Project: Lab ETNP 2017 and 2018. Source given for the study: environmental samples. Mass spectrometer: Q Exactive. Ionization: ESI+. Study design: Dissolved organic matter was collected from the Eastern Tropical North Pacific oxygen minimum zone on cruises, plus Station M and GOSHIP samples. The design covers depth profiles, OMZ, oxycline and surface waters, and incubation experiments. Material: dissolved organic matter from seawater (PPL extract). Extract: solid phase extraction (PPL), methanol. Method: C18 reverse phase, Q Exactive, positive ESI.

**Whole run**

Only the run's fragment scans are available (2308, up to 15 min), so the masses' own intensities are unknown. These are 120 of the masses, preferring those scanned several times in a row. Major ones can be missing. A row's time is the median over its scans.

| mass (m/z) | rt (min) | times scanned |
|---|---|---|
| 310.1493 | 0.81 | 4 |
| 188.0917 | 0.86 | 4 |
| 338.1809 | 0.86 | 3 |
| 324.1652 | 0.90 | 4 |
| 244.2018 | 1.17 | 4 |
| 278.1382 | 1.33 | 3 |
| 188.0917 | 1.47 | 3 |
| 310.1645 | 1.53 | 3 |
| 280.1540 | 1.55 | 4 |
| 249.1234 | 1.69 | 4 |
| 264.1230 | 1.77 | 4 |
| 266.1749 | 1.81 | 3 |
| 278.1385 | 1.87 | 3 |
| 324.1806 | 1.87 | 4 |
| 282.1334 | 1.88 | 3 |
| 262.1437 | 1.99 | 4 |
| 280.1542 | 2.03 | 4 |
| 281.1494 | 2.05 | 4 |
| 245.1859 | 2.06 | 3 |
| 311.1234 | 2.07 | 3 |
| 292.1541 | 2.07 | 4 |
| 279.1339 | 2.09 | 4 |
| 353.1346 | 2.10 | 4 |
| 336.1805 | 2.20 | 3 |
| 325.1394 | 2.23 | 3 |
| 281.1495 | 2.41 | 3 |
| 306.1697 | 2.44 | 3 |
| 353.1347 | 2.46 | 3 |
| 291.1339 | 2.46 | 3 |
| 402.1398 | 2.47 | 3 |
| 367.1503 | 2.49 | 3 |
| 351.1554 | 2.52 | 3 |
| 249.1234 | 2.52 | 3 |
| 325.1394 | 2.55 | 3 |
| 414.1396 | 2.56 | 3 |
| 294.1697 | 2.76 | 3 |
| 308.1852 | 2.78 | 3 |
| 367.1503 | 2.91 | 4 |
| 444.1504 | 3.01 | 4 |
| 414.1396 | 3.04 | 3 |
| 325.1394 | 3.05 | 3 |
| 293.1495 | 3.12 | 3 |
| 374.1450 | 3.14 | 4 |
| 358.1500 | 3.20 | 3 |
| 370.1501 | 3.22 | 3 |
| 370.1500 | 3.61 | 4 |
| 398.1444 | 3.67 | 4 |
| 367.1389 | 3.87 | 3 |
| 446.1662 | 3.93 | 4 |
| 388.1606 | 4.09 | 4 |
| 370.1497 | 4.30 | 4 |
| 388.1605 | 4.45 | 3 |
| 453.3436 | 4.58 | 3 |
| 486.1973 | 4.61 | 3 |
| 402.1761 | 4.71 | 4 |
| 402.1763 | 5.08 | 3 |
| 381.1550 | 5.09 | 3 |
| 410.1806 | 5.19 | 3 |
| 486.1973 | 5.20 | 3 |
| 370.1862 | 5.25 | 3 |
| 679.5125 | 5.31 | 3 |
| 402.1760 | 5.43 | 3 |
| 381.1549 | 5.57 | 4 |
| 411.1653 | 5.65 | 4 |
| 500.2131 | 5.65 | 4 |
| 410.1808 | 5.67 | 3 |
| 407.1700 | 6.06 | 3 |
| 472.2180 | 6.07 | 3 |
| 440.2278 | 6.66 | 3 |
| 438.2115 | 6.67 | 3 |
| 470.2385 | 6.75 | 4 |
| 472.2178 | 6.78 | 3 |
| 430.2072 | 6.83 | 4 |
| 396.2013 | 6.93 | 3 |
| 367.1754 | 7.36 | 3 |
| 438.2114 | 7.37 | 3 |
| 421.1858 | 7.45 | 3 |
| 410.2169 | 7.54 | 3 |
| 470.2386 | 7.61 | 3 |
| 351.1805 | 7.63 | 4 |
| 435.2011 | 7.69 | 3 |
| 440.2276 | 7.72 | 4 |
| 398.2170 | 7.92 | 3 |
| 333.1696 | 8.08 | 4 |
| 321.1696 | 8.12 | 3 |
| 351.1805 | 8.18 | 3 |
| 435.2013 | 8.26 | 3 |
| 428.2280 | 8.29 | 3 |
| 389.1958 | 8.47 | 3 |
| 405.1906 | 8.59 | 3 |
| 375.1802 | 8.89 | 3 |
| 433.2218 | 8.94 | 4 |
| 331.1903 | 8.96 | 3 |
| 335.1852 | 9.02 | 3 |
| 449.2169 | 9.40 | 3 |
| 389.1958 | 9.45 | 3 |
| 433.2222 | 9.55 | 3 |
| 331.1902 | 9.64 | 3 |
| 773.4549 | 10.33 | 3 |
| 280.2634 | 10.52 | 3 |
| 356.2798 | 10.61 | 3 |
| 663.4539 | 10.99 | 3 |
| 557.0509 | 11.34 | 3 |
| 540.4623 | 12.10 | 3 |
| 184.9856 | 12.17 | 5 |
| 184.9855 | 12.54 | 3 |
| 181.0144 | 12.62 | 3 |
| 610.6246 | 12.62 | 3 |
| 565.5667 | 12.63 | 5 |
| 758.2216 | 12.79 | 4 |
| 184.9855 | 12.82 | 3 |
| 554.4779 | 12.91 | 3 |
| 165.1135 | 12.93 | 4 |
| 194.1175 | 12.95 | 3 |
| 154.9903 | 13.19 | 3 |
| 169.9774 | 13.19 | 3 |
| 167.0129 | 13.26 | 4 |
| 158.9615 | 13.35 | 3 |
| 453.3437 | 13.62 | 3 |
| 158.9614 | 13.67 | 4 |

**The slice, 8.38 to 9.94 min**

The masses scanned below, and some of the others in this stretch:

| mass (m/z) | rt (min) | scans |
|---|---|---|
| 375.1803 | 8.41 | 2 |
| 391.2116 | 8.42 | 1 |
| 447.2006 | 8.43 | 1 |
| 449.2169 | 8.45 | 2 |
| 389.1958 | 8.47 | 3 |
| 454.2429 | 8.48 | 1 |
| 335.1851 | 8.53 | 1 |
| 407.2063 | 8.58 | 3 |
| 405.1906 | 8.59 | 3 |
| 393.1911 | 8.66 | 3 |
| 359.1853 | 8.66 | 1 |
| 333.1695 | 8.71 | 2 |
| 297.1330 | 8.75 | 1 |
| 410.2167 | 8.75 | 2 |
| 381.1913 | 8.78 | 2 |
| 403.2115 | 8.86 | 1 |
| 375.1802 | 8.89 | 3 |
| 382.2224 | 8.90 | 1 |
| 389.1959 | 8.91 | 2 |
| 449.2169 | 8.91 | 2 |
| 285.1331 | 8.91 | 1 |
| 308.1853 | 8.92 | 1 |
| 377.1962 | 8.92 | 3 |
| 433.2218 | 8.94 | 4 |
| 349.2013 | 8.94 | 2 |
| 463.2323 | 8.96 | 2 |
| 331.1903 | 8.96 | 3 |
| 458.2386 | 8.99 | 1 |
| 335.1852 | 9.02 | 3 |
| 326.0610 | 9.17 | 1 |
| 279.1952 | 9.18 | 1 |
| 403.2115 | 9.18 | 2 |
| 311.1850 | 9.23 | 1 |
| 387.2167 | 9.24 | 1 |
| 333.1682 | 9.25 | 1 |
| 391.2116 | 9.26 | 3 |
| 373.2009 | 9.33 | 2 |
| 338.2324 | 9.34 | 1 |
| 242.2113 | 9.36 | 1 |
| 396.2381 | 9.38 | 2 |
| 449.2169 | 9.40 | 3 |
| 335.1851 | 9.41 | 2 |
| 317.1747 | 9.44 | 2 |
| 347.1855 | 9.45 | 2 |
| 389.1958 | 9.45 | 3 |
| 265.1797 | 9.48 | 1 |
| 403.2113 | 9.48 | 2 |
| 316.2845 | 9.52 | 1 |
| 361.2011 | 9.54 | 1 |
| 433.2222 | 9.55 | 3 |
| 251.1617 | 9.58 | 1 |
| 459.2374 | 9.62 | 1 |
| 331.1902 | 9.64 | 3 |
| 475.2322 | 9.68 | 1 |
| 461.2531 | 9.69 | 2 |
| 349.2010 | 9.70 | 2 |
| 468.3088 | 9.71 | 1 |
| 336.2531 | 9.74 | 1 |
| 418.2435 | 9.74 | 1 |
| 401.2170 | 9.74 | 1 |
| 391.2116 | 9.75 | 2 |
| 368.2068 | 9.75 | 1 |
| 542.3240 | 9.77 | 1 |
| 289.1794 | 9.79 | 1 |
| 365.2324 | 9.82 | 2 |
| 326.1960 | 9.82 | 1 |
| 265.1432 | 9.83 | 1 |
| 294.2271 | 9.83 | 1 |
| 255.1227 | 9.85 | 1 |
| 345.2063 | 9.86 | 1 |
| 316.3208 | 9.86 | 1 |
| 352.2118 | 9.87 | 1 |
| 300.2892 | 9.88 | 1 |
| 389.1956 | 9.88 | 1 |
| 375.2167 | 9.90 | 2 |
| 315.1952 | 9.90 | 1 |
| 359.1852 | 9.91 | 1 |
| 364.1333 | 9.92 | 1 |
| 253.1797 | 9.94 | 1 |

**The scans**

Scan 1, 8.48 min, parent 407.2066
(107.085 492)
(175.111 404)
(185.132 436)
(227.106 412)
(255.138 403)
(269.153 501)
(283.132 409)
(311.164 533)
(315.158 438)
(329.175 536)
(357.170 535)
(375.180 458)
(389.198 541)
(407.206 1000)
C22H31O7+; most likely C22H30O7 as [M+H]+. No structure assigned. Confidence 0.83.
Peaks:
m/z 107.085 C8H11+
m/z 175.111 C12H15O+
m/z 185.132 C14H17+
m/z 227.106 C15H15O2+
m/z 255.138 C17H19O2+
m/z 269.153 C18H21O2+
m/z 311.164 C20H23O3+
m/z 315.158 C19H23O4+ loss of C3H8O3
m/z 329.175 C20H25O4+ loss of C2H6O3
m/z 357.170 C21H25O5+
m/z 375.180 C21H27O6+ loss of CH4O
m/z 407.206 precursor

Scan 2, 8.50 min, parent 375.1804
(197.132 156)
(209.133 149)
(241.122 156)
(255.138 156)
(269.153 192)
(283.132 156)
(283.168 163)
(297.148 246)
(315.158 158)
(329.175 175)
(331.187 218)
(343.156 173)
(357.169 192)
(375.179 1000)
C21H27O6+; most likely C21H26O6 as [M+H]+. No structure assigned. Confidence 0.71.
Possible structures for C21H26O6 [M+H]+ (probability):
COC(=O)C1C2CCC3C45CC(c6ccoc6)OC4OC(O2)C13CCC5C 7%
COC(=O)C1CCCC2C3C(=O)OC(c4ccoc4)C3C(C(C)=O)CC12C 5%
COC(=O)C1CC(O)C=C2C1(C)CCC1C(=O)OC(c3ccoc3)CC21C 3%
something else 85%
Peaks:
m/z 197.132 C15H17+
m/z 209.133 C16H17+
m/z 241.122 C16H17O2+
m/z 255.138 C17H19O2+
m/z 269.153 C18H21O2+
m/z 283.132 C18H19O3+ loss of C3H8O3
m/z 283.168 C19H23O2+ loss of C2H4O4
m/z 297.148 C19H21O3+ loss of C2H6O3
m/z 315.158 C19H23O4+ loss of C2H4O2
m/z 329.175 C20H25O4+ loss of CH2O2
m/z 357.169 C21H25O5+ loss of H2O
m/z 375.179 precursor

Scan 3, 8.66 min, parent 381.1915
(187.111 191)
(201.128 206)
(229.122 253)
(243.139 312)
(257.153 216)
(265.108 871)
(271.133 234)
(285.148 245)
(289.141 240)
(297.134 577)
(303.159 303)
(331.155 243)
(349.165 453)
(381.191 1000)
C20H29O7+; most likely C20H28O7 as [M+H]+. No structure assigned. A better scan would help confirm this. Confidence 0.88.
Peaks:
m/z 187.111 C13H15O+
m/z 201.128 C14H17O+
m/z 229.122 C15H17O2+
m/z 243.139 C16H19O2+
m/z 257.153 C17H21O2+
m/z 265.108 C14H17O5+
m/z 271.133 C17H19O3+
m/z 285.148 C18H21O3+
m/z 297.134 C15H21O6+ loss of C5H8O
m/z 303.159 C18H23O4+ loss of C2H6O3
m/z 331.155 C19H23O5+
m/z 349.165 C19H25O6+ loss of CH4O
m/z 381.191 precursor

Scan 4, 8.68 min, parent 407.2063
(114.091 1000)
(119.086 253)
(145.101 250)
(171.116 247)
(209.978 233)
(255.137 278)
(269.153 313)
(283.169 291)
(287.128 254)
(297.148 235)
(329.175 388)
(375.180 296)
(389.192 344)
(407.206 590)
C22H31O7+; most likely C22H30O7 as [M+H]+. No structure assigned. Confidence 0.83.
Peaks:
m/z 119.086 C9H11+
m/z 145.101 C11H13+
m/z 171.116 C13H15+
m/z 269.153 C18H21O2+
m/z 283.169 C19H23O2+
m/z 287.128 C17H19O4+
m/z 297.148 C19H21O3+
m/z 329.175 C20H25O4+ loss of C2H6O3
m/z 375.180 C21H27O6+ loss of CH4O
m/z 407.206 precursor

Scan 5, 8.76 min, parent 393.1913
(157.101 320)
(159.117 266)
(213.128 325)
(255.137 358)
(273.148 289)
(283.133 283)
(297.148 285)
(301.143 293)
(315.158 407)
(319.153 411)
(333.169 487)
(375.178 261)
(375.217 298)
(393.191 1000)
C21H29O7+; most likely C21H28O7 as [M+H]+. No structure assigned. Confidence 0.85.
Peaks:
m/z 157.101 C12H13+
m/z 159.117 C12H15+
m/z 213.128 C15H17O+
m/z 255.137 C17H19O2+
m/z 273.148 C17H21O3+
m/z 283.133 C18H19O3+
m/z 297.148 C19H21O3+
m/z 301.143 C18H21O4+ loss of C3H8O3
m/z 319.153 C18H23O5+ loss of C3H6O2
m/z 333.169 C19H25O5+ loss of C2H4O2
m/z 393.191 precursor

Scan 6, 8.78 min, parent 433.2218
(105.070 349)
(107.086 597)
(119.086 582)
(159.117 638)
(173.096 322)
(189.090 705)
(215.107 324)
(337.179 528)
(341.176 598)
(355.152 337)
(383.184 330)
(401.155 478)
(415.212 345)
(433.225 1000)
C24H33O7+; most likely C24H32O7 as [M+H]+. No structure assigned. Confidence 0.83.
Possible structures for C24H32O7 [M+H]+ (probability):
Chrolactomycin, C=C1C(=O)C2(OC)C(=O)OC34CC(C)C(C(=O)O)=CC3CCCC(C)CC(C)C1OC24 19%
Atranone F, CC(=O)OC1C(C)=CCC2C(C(C)C)=CC(=O)OC2(C)CCC(C)=C2OC(=O)CC21O 8%
Atranone T, CC1=CCC2=C(C(C)C)C(O)C(=O)OC2(C)CCC(C)=C2OC(=O)C3C2C1OC3(C)O 6%
something else 67%
Peaks:
m/z 105.070 C8H9+
m/z 107.086 C8H11+
m/z 119.086 C9H11+
m/z 159.117 C12H15+
m/z 173.096 C12H13O+
m/z 189.090 C12H13O2+
m/z 215.107 C14H15O2+
m/z 337.179 C22H25O3+
m/z 341.176 C21H25O4+ loss of C3H8O3
m/z 383.184 C23H27O5+
m/z 415.212 C24H31O6+ loss of H2O
m/z 433.225 precursor

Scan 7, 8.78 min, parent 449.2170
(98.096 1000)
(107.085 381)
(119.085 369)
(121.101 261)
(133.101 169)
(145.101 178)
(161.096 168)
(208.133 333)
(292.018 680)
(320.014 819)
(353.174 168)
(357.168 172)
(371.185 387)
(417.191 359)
Neutral losses: CH4O to 417.191. Small ions: 145.101 C11H13+, 133.101 C10H13+, 121.101 C9H13+, 119.085 C9H11+, 107.085 C8H11+, 98.096 C6H12N+. No confident formula. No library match.

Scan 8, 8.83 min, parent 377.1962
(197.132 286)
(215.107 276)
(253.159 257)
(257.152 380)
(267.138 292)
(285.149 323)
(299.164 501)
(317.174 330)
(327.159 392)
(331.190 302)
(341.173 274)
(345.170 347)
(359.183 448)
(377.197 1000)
C21H29O6+; most likely C21H28O6 as [M+H]+. No structure assigned. Confidence 0.85.
Peaks:
m/z 197.132 C15H17+
m/z 215.107 C14H15O2+
m/z 253.159 C18H21O+
m/z 267.138 C18H19O2+
m/z 285.149 C18H21O3+ loss of C3H8O3
m/z 299.164 C19H23O3+ loss of C2H6O3
m/z 317.174 C19H25O4+ loss of C2H4O2
m/z 327.159 C20H23O4+
m/z 331.190 C20H27O4+ loss of CH2O2
m/z 341.173 C21H25O4+ loss of 2 H2O
m/z 345.170 C20H25O5+ loss of CH4O
m/z 377.197 precursor

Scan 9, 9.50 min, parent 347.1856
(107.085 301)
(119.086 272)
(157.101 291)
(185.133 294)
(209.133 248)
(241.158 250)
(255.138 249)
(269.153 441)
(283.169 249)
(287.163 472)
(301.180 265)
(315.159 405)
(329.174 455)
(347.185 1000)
Ion formula C20H27O5+; adduct and structure open. Confidence 1.00.
Peaks:
m/z 107.085 C8H11+
m/z 119.086 C9H11+
m/z 157.101 C12H13+
m/z 185.133 C14H17+
m/z 209.133 C16H17+
m/z 241.158 C17H21O+
m/z 255.138 C17H19O2+ loss of C3H8O3
m/z 269.153 C18H21O2+ loss of C2H6O3
m/z 283.169 C19H23O2+ loss of CH2O2 + H2O
m/z 287.163 C18H23O3+ loss of C2H4O2
m/z 301.180 C19H25O3+ loss of CH2O2
m/z 315.159 C19H23O4+ loss of CH4O
m/z 329.174 C20H25O4+ loss of H2O
m/z 347.185 precursor

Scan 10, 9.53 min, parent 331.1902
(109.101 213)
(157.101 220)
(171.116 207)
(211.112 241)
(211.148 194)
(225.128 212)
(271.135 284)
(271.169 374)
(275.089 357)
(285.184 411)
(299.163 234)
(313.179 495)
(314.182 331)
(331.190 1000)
Ion formula C20H27O4+; adduct and structure open. Confidence 1.00.
Peaks:
m/z 109.101 C8H13+
m/z 157.101 C12H13+
m/z 211.112 C15H15O+
m/z 211.148 C16H19+
m/z 225.128 C16H17O+
m/z 271.169 C18H23O2+ loss of C2H4O2
m/z 285.184 C19H25O2+ loss of CH2O2
m/z 299.163 C19H23O3+ loss of CH4O
m/z 313.179 C20H25O3+ loss of H2O
m/z 331.190 precursor

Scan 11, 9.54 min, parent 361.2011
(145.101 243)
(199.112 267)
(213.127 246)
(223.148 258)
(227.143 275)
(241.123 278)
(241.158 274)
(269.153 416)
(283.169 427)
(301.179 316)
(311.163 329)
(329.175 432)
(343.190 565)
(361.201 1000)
Ion formula C21H29O5+; adduct and structure open. Confidence 1.00.
Peaks:
m/z 145.101 C11H13+
m/z 199.112 C14H15O+
m/z 213.127 C15H17O+
m/z 223.148 C17H19+
m/z 227.143 C16H19O+
m/z 241.123 C16H17O2+
m/z 241.158 C17H21O+
m/z 269.153 C18H21O2+ loss of C3H8O3
m/z 283.169 C19H23O2+ loss of C2H6O3
m/z 301.179 C19H25O3+ loss of C2H4O2
m/z 311.163 C20H23O3+
m/z 329.175 C20H25O4+ loss of CH4O
m/z 343.190 C21H27O4+ loss of H2O
m/z 361.201 precursor

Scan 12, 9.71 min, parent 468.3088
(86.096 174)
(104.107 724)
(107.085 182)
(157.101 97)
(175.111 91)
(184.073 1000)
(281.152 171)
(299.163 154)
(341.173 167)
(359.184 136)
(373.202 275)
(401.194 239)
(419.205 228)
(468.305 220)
Level 3: LPC 14:0 | C22H46NO7P | [M+H]+.
Peaks:
m/z 86.096 C5H12N+
m/z 104.107 C5H14NO+
m/z 107.085 C8H11+
m/z 157.101 C12H13+
m/z 175.111 C12H15O+
m/z 184.073 C5H15NO4P+
m/z 281.152 C12H26O5P+
m/z 299.163 C12H28O6P+
m/z 341.173 C14H30O7P+
m/z 468.305 precursor

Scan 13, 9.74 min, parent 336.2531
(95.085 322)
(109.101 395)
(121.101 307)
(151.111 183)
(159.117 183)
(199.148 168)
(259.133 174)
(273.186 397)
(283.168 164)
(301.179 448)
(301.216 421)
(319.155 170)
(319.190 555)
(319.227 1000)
C20H34NO3+; most likely C20H30O3 as [M+NH4]+. No structure assigned. Confidence 0.92.
Peaks:
m/z 95.085 C7H11+
m/z 109.101 C8H13+
m/z 121.101 C9H13+
m/z 151.111 C10H15O+
m/z 159.117 C12H15+
m/z 273.186 C18H25O2+
m/z 301.216 C20H29O2+ loss of H2O + NH3
m/z 319.227 C20H31O3+ loss of NH3

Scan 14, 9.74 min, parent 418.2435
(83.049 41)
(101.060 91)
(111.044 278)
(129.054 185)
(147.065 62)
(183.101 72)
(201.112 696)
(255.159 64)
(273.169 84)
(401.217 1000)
Ion formula C20H36NO8+; adduct and structure open. Confidence 1.00.
Peaks:
m/z 83.049 C5H7O+
m/z 101.060 C5H9O2+
m/z 111.044 C6H7O2+
m/z 129.054 C6H9O3+
m/z 147.065 C6H11O4+
m/z 183.101 C10H15O3+
m/z 201.112 C10H17O4+
m/z 255.159 C14H23O4+
m/z 273.169 C14H25O5+
m/z 401.217 C20H33O8+ loss of NH3

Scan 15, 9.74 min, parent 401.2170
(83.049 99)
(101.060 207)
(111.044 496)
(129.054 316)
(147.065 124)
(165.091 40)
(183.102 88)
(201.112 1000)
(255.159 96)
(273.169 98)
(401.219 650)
Ion formula C20H33O8+; adduct and structure open. Confidence 1.00. Likely class: Carboxylic acids and derivatives.
Peaks:
m/z 83.049 C5H7O+
m/z 101.060 C5H9O2+
m/z 111.044 C6H7O2+
m/z 129.054 C6H9O3+
m/z 147.065 C6H11O4+
m/z 165.091 C10H13O2+
m/z 183.102 C10H15O3+
m/z 201.112 C10H17O4+
m/z 255.159 C14H23O4+
m/z 273.169 C14H25O5+
m/z 401.219 precursor

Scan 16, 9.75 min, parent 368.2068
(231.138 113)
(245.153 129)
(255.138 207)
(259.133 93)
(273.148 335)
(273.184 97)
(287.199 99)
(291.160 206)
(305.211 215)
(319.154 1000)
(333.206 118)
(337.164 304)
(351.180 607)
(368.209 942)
C19H30NO6+; most likely C19H26O6 as [M+NH4]+. No structure assigned. Confidence 0.98.
Peaks:
m/z 231.138 C15H19O2+
m/z 245.153 C16H21O2+
m/z 255.138 C17H19O2+
m/z 259.133 C16H19O3+
m/z 273.148 C17H21O3+
m/z 273.184 C18H25O2+ loss of CH5NO4
m/z 291.160 C17H23O4+ loss of C2H7NO2
m/z 319.154 C18H23O5+
m/z 337.164 C18H25O6+ loss of CH5N
m/z 351.180 C19H27O6+ loss of NH3
m/z 368.209 precursor

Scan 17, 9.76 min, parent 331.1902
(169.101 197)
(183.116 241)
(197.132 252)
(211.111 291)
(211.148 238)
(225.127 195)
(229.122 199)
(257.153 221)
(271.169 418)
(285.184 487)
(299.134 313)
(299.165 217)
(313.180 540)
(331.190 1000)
Ion formula C20H27O4+; adduct and structure open. Confidence 0.99.
Peaks:
m/z 169.101 C13H13+
m/z 183.116 C14H15+
m/z 197.132 C15H17+
m/z 211.111 C15H15O+
m/z 211.148 C16H19+
m/z 225.127 C16H17O+
m/z 229.122 C15H17O2+
m/z 257.153 C17H21O2+ loss of C3H6O2
m/z 271.169 C18H23O2+ loss of C2H4O2
m/z 285.184 C19H25O2+ loss of CH2O2
m/z 299.165 C19H23O3+ loss of CH4O
m/z 313.180 C20H25O3+ loss of H2O
m/z 331.190 precursor

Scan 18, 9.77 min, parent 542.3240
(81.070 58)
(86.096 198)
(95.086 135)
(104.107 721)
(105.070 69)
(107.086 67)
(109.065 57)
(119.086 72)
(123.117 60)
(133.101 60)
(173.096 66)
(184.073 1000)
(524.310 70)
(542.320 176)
Lipid: LPC 20:5 (C28H48NO7P, [M+H]+).
Peaks:
m/z 81.070 C6H9+
m/z 86.096 C5H12N+
m/z 95.086 C7H11+
m/z 104.107 C5H14NO+
m/z 105.070 C8H9+
m/z 107.086 C8H11+
m/z 109.065 C7H9O+
m/z 119.086 C9H11+
m/z 123.117 C9H15+
m/z 133.101 C10H13+
m/z 173.096 C12H13O+
m/z 184.073 C5H15NO4P+
m/z 542.320 precursor

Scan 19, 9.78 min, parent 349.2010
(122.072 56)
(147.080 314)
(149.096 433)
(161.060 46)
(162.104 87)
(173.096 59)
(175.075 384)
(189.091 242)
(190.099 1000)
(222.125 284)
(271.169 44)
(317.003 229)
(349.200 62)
Ion formula C20H29O5+; adduct and structure open. Confidence 0.99.
Peaks:
m/z 147.080 C10H11O+
m/z 149.096 C10H13O+
m/z 161.060 C10H9O2+
m/z 173.096 C12H13O+
m/z 175.075 C11H11O2+
m/z 189.091 C12H13O2+
m/z 190.099 C12H14O2+•
m/z 222.125 C13H18O3+•
m/z 271.169 C18H23O2+ loss of C2H6O3
m/z 349.200 precursor

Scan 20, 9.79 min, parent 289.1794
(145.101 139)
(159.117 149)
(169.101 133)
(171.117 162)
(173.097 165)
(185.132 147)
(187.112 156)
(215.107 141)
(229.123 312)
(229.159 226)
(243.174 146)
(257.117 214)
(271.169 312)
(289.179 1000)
Ion formula C18H25O3+; adduct and structure open. Confidence 0.96.
Peaks:
m/z 145.101 C11H13+
m/z 159.117 C12H15+
m/z 169.101 C13H13+
m/z 171.117 C13H15+
m/z 173.097 C12H13O+
m/z 185.132 C14H17+
m/z 187.112 C13H15O+
m/z 215.107 C14H15O2+ loss of C4H10O
m/z 229.123 C15H17O2+ loss of C3H8O
m/z 229.159 C16H21O+ loss of C2H4O2
m/z 243.174 C17H23O+ loss of CH2O2
m/z 271.169 C18H23O2+ loss of H2O
m/z 289.179 precursor

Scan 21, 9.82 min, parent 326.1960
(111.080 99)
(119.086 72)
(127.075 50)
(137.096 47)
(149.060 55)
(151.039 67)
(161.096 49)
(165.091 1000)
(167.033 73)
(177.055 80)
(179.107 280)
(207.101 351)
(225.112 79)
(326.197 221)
Ion formula C17H28NO5+; adduct and structure open. Confidence 0.92.
Peaks:
m/z 111.080 C7H11O+
m/z 119.086 C9H11+
m/z 127.075 C7H11O2+
m/z 137.096 C9H13O+
m/z 149.060 C9H9O2+
m/z 151.039 C8H7O3+
m/z 161.096 C11H13O+
m/z 165.091 C10H13O2+
m/z 167.033 C8H7O4+
m/z 177.055 C10H9O3+
m/z 179.107 C11H15O2+
m/z 207.101 C12H15O3+
m/z 225.112 C12H17O4+
m/z 326.197 precursor

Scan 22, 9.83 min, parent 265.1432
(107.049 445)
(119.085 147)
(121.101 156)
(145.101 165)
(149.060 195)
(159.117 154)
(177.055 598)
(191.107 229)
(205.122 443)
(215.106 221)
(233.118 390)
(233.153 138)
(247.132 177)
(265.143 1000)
Ion formula C15H21O4+; adduct and structure open. Confidence 1.00.
Peaks:
m/z 107.049 C7H7O+
m/z 119.085 C9H11+
m/z 121.101 C9H13+
m/z 145.101 C11H13+
m/z 149.060 C9H9O2+
m/z 159.117 C12H15+
m/z 177.055 C10H9O3+ loss of C5H12O
m/z 191.107 C12H15O2+ loss of C3H6O2
m/z 205.122 C13H17O2+ loss of C2H4O2
m/z 215.106 C14H15O2+
m/z 233.118 C14H17O3+ loss of CH4O
m/z 247.132 C15H19O3+ loss of H2O
m/z 265.143 precursor

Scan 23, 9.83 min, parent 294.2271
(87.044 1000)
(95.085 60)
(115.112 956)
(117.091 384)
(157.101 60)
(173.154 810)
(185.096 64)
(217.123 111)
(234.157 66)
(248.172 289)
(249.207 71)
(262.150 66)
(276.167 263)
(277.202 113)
C14H32NO5+; most likely C14H28O5 as [M+NH4]+. No structure assigned. Confidence 0.94.
Possible structures for C14H28O5 [M+NH4]+ (probability):
2-[2-(2-butoxypropoxy)propoxy]propyl formate, CCCCOC(C)COC(C)COC(C)COC=O 9%
CCCCOCC(C)OCC(C)OCC(C)OC=O (in silico) 7%
CCCCOCCCOCCCOCCCOC=O (in silico) 3%
2-[2-(2-butan-2-yloxypropoxy)propoxy]propyl formate, CCC(C)OC(C)COC(C)COC(C)COC=O 3%
something else 78%
Peaks:
m/z 87.044 C4H7O2+
m/z 95.085 C7H11+
m/z 115.112 C7H15O+
m/z 117.091 C6H13O2+
m/z 157.101 C12H13+
m/z 173.154 C10H21O2+
m/z 249.207 C13H29O4+ loss of CH3NO
m/z 277.202 C14H29O5+ loss of NH3

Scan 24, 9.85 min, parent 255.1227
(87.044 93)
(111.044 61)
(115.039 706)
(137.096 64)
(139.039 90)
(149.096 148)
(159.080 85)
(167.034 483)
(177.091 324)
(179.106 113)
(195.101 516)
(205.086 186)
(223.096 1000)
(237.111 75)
C13H19O5+; most likely C13H18O5 as [M+H]+. No structure assigned. Confidence 0.91.
Peaks:
m/z 87.044 C4H7O2+
m/z 111.044 C6H7O2+
m/z 115.039 C5H7O3+
m/z 137.096 C9H13O+
m/z 139.039 C7H7O3+
m/z 149.096 C10H13O+
m/z 159.080 C11H11O+
m/z 167.034 C8H7O4+ loss of C5H12O
m/z 177.091 C11H13O2+ loss of C2H6O3
m/z 179.106 C11H15O2+ loss of C2H4O3
m/z 195.101 C11H15O3+ loss of C2H4O2
m/z 205.086 C12H13O3+
m/z 223.096 C12H15O4+ loss of CH4O
m/z 237.111 C13H17O4+ loss of H2O

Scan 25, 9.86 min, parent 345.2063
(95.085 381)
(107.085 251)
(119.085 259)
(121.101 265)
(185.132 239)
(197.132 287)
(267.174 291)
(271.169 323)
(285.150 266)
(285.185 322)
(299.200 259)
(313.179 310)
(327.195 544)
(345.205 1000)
Ion formula C21H29O4+; adduct and structure open. Confidence 1.00.
Peaks:
m/z 95.085 C7H11+
m/z 107.085 C8H11+
m/z 119.085 C9H11+
m/z 121.101 C9H13+
m/z 185.132 C14H17+
m/z 197.132 C15H17+
m/z 267.174 C19H23O+ loss of C2H6O3
m/z 271.169 C18H23O2+ loss of C3H6O2
m/z 285.150 C18H21O3+ loss of C3H8O
m/z 285.185 C19H25O2+ loss of C2H4O2
m/z 299.200 C20H27O2+ loss of CH2O2
m/z 313.179 C20H25O3+ loss of CH4O
m/z 327.195 C21H27O3+ loss of H2O
m/z 345.205 precursor

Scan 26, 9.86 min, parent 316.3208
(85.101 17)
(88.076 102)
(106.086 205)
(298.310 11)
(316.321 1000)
Ion formula C19H42NO2+; adduct and structure open. Confidence 1.00.
Peaks:
m/z 85.101 C6H13+
m/z 298.310 C19H40NO+ loss of H2O
m/z 316.321 precursor

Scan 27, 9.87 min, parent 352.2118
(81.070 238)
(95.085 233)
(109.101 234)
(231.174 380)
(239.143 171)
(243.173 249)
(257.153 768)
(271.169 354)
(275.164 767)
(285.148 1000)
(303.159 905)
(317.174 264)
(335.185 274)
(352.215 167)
Ion formula C19H30NO5+; adduct and structure open. Confidence 1.00.
Peaks:
m/z 81.070 C6H9+
m/z 95.085 C7H11+
m/z 109.101 C8H13+
m/z 231.174 C16H23O+
m/z 239.143 C17H19O+
m/z 243.173 C17H23O+
m/z 257.153 C17H21O2+
m/z 271.169 C18H23O2+
m/z 275.164 C17H23O3+ loss of C2H7NO2
m/z 285.148 C18H21O3+
m/z 303.159 C18H23O4+
m/z 317.174 C19H25O4+ loss of H2O + NH3
m/z 335.185 C19H27O5+ loss of NH3
m/z 352.215 precursor

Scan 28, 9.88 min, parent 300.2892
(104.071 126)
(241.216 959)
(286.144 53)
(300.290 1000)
C18H38NO2+; most likely C18H38NO2 as [M]+. No structure assigned. Confidence 0.85.
Possible structures for C18H38NO2 [M]+ (probability):
trimethyl(2-tridecanoyloxyethyl)azanium, CCCCCCCCCCCCC(=O)OCC[N+](C)(C)C (in silico) 20%
something else 80%
Peaks:
m/z 104.071 C4H10NO2+
m/z 241.216 C15H29O2+ loss of C3H9N
m/z 300.290 precursor

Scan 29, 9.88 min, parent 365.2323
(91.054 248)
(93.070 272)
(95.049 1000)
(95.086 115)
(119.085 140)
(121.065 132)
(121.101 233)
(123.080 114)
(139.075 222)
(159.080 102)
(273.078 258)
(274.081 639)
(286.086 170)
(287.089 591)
Ion formula C21H33O5+; adduct and structure open. Confidence 0.99.
Peaks:
m/z 91.054 C7H7+
m/z 93.070 C7H9+
m/z 95.049 C6H7O+
m/z 95.086 C7H11+
m/z 119.085 C9H11+
m/z 121.065 C8H9O+
m/z 121.101 C9H13+
m/z 123.080 C8H11O+
m/z 139.075 C8H11O2+
m/z 159.080 C11H11O+

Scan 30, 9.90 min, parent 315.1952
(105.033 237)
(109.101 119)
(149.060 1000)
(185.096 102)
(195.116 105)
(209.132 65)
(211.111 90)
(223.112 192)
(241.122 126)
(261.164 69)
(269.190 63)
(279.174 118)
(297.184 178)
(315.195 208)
Ion formula C20H27O3+; adduct and structure open. Confidence 1.00.
Peaks:
m/z 105.033 C7H5O+
m/z 109.101 C8H13+
m/z 149.060 C9H9O2+
m/z 185.096 C13H13O+
m/z 195.116 C15H15+
m/z 209.132 C16H17+
m/z 211.111 C15H15O+
m/z 241.122 C16H17O2+ loss of C4H10O
m/z 261.164 C20H21+ loss of 3 H2O
m/z 269.190 C19H25O+ loss of CH2O2
m/z 279.174 C20H23O+ loss of 2 H2O
m/z 297.184 C20H25O2+ loss of H2O
m/z 315.195 precursor

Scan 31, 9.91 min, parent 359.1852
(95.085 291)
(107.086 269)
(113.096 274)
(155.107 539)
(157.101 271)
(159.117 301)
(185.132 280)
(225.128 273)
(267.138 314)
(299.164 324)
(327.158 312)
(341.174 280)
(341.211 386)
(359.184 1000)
Ion formula C21H27O5+; adduct and structure open. Confidence 1.00.
Peaks:
m/z 95.085 C7H11+
m/z 107.086 C8H11+
m/z 113.096 C7H13O+
m/z 155.107 C9H15O2+
m/z 157.101 C12H13+
m/z 159.117 C12H15+
m/z 185.132 C14H17+
m/z 225.128 C16H17O+
m/z 267.138 C18H19O2+ loss of C3H8O3
m/z 299.164 C19H23O3+ loss of C2H4O2
m/z 327.158 C20H23O4+ loss of CH4O
m/z 341.174 C21H25O4+ loss of H2O
m/z 359.184 precursor

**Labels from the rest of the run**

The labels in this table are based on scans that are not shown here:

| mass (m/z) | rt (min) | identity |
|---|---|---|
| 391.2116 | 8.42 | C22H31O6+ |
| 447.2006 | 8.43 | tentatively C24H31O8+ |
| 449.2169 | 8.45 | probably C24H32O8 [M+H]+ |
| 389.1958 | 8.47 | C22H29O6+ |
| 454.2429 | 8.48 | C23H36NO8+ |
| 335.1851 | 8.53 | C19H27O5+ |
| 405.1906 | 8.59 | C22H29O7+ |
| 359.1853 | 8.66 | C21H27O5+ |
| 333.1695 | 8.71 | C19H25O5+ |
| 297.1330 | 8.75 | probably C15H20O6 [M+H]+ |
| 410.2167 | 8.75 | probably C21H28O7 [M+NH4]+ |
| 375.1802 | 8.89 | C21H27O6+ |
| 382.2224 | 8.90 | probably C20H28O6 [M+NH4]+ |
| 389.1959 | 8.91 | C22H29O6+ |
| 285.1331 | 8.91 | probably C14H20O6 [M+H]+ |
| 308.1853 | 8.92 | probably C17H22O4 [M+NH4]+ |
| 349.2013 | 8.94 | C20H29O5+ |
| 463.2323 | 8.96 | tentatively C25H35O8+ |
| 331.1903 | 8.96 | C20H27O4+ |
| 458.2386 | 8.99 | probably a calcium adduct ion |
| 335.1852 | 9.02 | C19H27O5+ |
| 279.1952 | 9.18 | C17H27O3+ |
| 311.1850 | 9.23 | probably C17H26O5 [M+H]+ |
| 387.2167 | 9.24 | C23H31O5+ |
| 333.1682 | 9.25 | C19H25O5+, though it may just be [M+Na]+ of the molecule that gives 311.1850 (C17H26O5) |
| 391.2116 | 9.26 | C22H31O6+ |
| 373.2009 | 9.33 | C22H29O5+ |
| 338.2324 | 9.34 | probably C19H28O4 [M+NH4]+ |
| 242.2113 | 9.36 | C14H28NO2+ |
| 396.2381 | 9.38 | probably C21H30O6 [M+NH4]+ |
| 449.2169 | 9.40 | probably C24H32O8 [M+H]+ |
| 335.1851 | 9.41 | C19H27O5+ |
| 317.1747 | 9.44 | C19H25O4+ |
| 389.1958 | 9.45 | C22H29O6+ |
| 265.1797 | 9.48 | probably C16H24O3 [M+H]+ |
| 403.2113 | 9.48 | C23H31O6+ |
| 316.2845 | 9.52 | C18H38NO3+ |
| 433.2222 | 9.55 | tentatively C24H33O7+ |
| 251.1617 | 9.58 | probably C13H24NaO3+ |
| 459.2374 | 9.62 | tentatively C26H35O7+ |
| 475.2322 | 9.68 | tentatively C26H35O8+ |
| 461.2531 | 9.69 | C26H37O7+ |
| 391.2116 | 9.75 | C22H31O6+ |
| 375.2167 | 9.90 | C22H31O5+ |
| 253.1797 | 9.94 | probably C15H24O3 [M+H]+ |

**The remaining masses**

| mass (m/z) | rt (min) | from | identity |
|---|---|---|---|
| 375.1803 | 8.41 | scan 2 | probably C21H26O6 [M+H]+ |
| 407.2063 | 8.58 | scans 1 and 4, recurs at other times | probably C22H30O7 [M+H]+ (perhaps background, or a peak's tail) |
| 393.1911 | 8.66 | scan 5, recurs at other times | probably C21H28O7 [M+H]+ (perhaps background, or a peak's tail) |
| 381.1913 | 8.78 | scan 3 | probably C20H28O7 [M+H]+ |
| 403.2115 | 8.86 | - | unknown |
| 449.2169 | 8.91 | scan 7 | unknown |
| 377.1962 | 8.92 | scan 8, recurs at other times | probably C21H28O6 [M+H]+ (perhaps background, or a peak's tail) |
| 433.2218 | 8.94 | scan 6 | probably C24H32O7 [M+H]+ |
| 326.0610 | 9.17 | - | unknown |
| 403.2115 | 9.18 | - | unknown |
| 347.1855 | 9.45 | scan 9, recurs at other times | C20H27O5+ (perhaps background, or a peak's tail) |
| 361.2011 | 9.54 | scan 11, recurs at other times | C21H29O5+ (perhaps background, or a peak's tail) |
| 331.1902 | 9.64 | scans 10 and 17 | C20H27O4+ |
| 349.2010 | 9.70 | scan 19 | C20H29O5+ |
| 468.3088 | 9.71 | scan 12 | LPC 14:0, C22H46NO7P [M+H]+ |
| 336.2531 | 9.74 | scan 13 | probably C20H30O3 [M+NH4]+ |
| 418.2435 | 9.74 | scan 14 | C20H36NO8+ |
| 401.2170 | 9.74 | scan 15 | C20H33O8+ |
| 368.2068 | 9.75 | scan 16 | probably C19H26O6 [M+NH4]+ |
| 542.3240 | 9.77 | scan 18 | LPC 20:5, C28H48NO7P [M+H]+ |
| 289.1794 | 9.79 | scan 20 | C18H25O3+ |
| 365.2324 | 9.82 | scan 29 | C21H33O5+ |
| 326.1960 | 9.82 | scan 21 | C17H28NO5+ |
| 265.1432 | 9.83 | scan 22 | C15H21O4+ |
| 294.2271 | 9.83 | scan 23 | probably C14H28O5 [M+NH4]+ |
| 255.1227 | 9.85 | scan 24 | probably C13H18O5 [M+H]+ |
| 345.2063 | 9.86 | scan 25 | C21H29O4+ |
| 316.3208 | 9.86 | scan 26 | C19H42NO2+ |
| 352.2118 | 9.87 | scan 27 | C19H30NO5+ |
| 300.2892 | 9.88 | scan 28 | probably C18H38NO2 [M]+ |
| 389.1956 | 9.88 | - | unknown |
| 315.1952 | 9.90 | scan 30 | C20H27O3+ |
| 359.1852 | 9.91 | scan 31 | C21H27O5+ |
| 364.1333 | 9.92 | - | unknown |